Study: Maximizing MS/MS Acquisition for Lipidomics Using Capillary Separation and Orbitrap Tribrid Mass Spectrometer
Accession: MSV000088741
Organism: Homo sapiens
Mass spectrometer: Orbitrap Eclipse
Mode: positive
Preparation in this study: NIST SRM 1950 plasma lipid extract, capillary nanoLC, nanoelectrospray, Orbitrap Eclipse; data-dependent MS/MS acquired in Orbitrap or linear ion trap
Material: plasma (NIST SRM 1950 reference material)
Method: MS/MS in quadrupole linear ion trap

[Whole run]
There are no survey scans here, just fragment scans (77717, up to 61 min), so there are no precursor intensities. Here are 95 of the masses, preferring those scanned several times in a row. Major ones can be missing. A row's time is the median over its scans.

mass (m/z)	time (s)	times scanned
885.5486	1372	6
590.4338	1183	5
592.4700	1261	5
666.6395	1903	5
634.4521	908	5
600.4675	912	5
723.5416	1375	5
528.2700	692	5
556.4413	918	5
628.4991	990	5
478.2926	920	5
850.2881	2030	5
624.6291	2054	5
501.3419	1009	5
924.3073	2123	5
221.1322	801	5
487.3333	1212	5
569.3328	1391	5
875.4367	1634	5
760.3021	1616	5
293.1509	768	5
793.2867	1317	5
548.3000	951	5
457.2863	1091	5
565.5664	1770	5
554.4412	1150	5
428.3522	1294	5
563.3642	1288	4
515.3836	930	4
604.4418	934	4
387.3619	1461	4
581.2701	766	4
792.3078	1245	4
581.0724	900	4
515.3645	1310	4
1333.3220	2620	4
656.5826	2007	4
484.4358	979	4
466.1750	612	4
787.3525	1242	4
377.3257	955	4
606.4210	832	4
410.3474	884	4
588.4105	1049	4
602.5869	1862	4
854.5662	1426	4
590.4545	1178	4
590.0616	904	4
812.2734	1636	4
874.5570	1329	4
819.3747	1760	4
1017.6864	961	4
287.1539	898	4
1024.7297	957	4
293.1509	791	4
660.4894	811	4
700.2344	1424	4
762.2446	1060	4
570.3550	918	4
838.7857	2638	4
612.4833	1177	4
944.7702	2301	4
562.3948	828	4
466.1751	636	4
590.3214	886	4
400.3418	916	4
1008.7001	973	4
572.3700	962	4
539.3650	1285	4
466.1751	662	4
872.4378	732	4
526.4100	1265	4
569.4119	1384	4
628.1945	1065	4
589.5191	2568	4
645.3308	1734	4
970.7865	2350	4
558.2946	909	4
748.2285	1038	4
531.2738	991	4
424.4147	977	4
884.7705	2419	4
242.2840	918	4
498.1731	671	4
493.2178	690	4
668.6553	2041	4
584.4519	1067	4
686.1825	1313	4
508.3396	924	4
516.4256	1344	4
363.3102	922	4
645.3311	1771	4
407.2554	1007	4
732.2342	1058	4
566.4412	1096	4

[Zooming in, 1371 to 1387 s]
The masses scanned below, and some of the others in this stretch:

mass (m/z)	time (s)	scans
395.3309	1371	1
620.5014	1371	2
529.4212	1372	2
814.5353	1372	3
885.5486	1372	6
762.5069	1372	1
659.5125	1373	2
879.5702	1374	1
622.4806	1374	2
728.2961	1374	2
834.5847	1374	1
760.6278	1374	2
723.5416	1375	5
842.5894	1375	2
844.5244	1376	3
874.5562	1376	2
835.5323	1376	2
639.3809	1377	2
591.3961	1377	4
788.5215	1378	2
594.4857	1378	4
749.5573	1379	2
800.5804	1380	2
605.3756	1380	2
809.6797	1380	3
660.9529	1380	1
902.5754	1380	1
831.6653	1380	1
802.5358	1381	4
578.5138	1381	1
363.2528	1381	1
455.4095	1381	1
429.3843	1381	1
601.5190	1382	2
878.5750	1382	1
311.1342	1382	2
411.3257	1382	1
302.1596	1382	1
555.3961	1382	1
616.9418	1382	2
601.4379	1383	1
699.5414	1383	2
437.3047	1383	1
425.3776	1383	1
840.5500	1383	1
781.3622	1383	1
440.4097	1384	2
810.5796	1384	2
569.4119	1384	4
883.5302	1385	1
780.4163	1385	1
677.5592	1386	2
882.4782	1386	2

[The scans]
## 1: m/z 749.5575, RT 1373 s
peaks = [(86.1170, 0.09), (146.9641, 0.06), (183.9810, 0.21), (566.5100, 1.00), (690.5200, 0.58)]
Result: Best ion formula, uncertain: C41H79N2NaO6P+. A better scan would help confirm this.

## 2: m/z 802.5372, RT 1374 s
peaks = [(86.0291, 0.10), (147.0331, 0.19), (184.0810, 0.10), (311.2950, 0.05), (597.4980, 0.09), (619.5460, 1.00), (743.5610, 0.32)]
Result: Ion formula C44H78NNaO8P+; adduct and structure open. A better scan would help confirm this.

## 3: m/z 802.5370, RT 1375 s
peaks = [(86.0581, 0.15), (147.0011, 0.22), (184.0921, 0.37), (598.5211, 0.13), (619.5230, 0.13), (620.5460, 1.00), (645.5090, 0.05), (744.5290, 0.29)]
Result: Ion formula C44H78NNaO8P+; adduct and structure open. A better scan would help confirm this.

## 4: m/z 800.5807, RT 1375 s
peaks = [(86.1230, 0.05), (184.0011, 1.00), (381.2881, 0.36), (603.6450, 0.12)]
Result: Best ion formula, uncertain: C44H83NO9P+. Another ion of the same compound would help confirm this.

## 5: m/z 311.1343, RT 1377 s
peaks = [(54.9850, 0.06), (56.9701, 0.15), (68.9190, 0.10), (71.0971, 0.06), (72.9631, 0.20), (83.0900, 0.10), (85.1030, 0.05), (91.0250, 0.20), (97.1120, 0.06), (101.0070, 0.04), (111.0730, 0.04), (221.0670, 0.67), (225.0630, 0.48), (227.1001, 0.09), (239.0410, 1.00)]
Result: Likely siloxane background ion. A better scan would help confirm this. (p = 0.93)

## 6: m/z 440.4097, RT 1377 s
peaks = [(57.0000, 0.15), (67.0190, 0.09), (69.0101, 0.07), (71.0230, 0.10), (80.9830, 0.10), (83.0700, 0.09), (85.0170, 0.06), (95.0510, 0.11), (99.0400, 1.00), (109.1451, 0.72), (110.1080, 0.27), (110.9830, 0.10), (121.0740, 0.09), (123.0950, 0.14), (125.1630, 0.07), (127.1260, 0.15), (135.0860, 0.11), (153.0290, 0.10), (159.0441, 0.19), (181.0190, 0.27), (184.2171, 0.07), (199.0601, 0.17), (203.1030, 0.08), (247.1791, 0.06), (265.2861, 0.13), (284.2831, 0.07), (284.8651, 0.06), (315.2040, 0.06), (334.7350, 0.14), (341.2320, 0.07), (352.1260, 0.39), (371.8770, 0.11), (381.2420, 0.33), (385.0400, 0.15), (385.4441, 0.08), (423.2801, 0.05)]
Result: Best ion formula, uncertain: C27H54NO3+. Some main peaks are unassigned, so the spectrum may be mixed.

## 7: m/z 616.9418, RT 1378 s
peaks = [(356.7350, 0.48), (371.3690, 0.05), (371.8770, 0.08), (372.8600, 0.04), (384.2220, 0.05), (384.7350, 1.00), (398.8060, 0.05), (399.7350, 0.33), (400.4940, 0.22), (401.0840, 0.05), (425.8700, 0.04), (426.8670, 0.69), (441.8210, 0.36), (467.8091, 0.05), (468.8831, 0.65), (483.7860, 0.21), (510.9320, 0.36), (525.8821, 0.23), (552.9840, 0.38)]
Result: Likely inorganic or metal-containing ion. (p = 0.65)

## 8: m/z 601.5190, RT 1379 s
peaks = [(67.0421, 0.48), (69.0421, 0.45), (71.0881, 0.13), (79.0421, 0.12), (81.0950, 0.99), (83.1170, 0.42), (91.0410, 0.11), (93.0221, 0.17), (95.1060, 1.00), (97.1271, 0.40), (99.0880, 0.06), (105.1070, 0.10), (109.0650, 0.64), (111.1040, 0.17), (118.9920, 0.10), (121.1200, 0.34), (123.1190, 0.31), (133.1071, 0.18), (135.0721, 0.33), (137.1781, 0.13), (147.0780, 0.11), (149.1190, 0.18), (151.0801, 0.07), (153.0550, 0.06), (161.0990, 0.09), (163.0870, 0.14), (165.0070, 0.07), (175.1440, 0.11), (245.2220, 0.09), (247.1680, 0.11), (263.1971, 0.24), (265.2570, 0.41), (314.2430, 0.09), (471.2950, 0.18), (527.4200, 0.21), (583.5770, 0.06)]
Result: Best ion formula, uncertain: C39H69O4+.

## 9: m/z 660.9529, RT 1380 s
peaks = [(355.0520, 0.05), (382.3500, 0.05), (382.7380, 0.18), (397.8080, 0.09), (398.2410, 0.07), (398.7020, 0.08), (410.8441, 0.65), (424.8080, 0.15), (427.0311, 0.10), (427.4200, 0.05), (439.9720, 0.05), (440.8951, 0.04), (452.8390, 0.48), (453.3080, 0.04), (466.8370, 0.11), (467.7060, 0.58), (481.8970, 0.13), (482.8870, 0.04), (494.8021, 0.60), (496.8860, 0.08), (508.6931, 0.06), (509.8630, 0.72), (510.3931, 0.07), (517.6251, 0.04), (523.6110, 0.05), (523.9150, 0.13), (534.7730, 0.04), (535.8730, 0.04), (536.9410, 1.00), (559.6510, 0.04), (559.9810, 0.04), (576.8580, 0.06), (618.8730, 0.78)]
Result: Likely inorganic or metal-containing ion. (p = 0.65)

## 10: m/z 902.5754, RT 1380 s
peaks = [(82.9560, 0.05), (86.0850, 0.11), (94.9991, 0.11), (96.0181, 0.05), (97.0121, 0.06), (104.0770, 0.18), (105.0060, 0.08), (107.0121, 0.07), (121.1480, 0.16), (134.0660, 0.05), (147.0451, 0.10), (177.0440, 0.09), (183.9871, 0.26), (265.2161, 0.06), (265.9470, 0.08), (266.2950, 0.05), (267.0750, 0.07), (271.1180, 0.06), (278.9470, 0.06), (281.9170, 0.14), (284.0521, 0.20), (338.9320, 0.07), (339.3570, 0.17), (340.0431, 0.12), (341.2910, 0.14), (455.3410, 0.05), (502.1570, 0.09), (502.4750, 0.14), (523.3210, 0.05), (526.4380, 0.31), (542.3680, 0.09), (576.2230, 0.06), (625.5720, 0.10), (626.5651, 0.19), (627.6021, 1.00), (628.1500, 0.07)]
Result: Best ion formula, uncertain: C47H85NO13P+.

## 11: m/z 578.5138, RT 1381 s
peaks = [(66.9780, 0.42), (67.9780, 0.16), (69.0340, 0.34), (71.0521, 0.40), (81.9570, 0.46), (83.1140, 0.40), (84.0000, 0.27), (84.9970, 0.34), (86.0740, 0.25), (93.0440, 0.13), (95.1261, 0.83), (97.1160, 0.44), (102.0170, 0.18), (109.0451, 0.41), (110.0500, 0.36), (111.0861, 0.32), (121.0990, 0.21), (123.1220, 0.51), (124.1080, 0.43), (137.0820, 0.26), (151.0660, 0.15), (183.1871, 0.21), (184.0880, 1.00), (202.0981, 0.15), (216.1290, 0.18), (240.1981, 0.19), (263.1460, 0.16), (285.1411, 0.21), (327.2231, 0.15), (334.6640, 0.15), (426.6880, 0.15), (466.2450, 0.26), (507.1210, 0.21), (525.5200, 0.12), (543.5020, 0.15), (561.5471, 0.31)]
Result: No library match. No formula scored well.

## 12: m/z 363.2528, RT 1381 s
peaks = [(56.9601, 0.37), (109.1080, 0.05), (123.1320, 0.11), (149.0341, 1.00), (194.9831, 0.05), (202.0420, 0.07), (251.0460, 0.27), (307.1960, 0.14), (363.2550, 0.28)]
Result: Ion formula C22H35O4+; adduct and structure open. A better scan would help confirm this. Some main peaks are unassigned, so the spectrum may be mixed.

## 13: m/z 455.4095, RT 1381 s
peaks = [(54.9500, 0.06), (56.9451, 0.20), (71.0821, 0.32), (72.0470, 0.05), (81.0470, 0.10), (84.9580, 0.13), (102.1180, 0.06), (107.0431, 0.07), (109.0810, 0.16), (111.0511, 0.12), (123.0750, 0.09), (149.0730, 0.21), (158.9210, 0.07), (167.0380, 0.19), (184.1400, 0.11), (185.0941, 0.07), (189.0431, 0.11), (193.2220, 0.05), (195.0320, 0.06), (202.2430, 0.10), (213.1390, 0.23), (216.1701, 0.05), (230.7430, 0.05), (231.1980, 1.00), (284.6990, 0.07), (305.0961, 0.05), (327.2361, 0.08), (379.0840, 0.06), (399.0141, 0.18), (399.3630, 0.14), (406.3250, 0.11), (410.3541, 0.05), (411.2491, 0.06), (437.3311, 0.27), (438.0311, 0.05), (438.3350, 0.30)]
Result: Best ion formula, uncertain: C28H55O4+. Some main peaks are unassigned, so the spectrum may be mixed.

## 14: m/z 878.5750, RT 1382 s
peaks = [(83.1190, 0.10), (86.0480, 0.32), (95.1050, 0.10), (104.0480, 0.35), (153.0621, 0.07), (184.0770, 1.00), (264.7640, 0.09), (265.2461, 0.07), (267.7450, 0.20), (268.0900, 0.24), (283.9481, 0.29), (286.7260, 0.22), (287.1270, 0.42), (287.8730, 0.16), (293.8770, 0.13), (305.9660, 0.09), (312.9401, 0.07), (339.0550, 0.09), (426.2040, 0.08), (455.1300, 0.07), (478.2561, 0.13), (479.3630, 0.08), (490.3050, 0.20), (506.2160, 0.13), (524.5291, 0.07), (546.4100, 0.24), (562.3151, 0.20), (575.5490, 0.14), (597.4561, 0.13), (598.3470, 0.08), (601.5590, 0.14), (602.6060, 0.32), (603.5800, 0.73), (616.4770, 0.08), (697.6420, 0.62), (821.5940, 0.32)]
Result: Ion formula C45H85NO13P+; adduct and structure open. A better scan would help confirm this.

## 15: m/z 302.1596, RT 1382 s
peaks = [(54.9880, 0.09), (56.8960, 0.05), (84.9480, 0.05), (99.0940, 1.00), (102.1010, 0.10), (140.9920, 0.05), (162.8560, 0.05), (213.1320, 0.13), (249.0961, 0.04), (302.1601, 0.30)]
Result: Ion formula C14H24NO6+; adduct and structure open. A better scan would help confirm this. Some main peaks are unassigned, so the spectrum may be mixed.

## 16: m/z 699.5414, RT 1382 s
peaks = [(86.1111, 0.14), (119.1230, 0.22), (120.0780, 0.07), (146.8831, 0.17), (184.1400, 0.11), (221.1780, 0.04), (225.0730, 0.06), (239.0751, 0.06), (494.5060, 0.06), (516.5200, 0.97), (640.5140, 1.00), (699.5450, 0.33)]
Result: Best ion formula, uncertain: C37H77N2NaO6P+. Another ion of the same compound would help confirm this.

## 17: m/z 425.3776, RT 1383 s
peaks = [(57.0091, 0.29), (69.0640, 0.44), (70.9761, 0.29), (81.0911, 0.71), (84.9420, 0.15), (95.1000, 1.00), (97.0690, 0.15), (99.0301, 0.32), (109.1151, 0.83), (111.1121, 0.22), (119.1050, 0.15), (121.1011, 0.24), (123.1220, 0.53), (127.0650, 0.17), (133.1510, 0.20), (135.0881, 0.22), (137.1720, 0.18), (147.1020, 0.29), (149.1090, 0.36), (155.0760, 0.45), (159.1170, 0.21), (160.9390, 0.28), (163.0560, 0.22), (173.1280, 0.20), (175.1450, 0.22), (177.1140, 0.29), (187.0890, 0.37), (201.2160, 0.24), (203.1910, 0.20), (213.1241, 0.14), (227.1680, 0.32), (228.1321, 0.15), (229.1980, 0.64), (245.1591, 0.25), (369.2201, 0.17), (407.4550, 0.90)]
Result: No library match. No formula scored well.

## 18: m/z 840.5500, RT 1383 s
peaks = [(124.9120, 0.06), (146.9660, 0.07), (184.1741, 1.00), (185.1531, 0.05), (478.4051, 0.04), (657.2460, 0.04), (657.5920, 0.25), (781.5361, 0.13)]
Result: Best ion formula, uncertain: C47H80NNaO8P+. Another ion of the same compound would help confirm this. Some main peaks are unassigned, so the spectrum may be mixed.

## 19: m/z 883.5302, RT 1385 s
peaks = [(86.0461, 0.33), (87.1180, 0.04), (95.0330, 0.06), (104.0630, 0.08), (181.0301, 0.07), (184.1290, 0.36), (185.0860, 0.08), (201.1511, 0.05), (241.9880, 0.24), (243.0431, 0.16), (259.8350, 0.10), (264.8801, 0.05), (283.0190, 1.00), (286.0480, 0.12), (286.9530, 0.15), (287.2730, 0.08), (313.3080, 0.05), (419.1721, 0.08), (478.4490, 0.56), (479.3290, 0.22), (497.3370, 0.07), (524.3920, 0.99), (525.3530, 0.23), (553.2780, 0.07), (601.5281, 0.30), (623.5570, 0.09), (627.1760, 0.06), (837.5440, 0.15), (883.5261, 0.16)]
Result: Likely the lipid PI 36:3 (C45H81O13P, [M+Na]+). (p = 0.74).
Fragment ions: 883.5261 C45H81NaO13P+ (precursor); 479.3290 C35H43O+; 313.3080 C20H41O2+; 287.2730 C21H35+; 283.0190 C6H13NaO9P+; 95.0330 C2H7O4+

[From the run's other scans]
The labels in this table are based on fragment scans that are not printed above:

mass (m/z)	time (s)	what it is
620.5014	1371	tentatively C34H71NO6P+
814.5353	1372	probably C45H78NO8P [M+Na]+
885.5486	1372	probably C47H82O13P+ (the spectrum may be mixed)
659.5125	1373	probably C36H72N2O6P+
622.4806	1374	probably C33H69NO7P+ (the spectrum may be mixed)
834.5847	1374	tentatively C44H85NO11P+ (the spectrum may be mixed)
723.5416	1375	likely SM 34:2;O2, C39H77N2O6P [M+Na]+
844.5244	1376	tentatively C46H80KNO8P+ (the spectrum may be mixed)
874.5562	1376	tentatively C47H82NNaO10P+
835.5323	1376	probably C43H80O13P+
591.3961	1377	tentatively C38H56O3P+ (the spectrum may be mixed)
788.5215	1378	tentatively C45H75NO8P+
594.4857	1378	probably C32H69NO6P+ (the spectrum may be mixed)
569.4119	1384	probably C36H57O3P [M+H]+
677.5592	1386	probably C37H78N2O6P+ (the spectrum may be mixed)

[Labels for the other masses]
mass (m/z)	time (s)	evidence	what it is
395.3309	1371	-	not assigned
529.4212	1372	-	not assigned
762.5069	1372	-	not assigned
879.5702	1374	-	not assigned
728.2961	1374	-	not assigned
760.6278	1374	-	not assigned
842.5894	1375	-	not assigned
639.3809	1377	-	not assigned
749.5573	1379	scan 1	tentatively C41H79N2NaO6P+
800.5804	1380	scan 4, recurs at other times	tentatively C44H83NO9P+ (perhaps background, or a peak's tail)
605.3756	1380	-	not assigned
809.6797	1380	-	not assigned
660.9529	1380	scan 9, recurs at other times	probably an inorganic or metal-containing ion (perhaps background, or a peak's tail)
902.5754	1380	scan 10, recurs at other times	tentatively C47H85NO13P+ (perhaps background, or a peak's tail)
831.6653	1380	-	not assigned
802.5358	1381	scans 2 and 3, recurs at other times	probably C44H78NNaO8P+ (perhaps background, or a peak's tail)
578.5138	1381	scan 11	not assigned
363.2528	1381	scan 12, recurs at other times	probably C22H35O4+ (the spectrum may be mixed) (perhaps background, or a peak's tail)
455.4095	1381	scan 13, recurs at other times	tentatively C28H55O4+ (the spectrum may be mixed) (perhaps background, or a peak's tail)
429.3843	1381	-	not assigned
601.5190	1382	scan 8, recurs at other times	tentatively C39H69O4+ (perhaps background, or a peak's tail)
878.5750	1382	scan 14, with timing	probably [M+NH4]+ of the molecule that gives 883.5302 (likely PI 36:3)
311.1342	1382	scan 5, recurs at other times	probably a siloxane background ion (perhaps background, or a peak's tail)
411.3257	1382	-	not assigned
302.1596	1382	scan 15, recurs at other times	probably C14H24NO6+ (the spectrum may be mixed) (perhaps background, or a peak's tail)
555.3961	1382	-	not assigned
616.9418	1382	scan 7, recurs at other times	probably an inorganic or metal-containing ion (perhaps background, or a peak's tail)
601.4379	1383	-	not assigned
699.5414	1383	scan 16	tentatively C37H77N2NaO6P+
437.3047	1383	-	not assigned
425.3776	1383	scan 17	not assigned
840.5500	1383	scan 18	tentatively C47H80NNaO8P+ (the spectrum may be mixed)
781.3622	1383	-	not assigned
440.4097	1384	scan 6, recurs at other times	tentatively C27H54NO3+ (the spectrum may be mixed) (perhaps background, or a peak's tail)
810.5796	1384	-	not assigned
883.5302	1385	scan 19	likely PI 36:3, C45H81O13P [M+Na]+
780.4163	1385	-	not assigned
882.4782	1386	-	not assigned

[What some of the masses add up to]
- At 1385 s, 2 masses probably come from one molecule, likely PI 36:3 (C45H81O13P): 883.5302 [M+Na]+ and 878.5750 [M+NH4]+.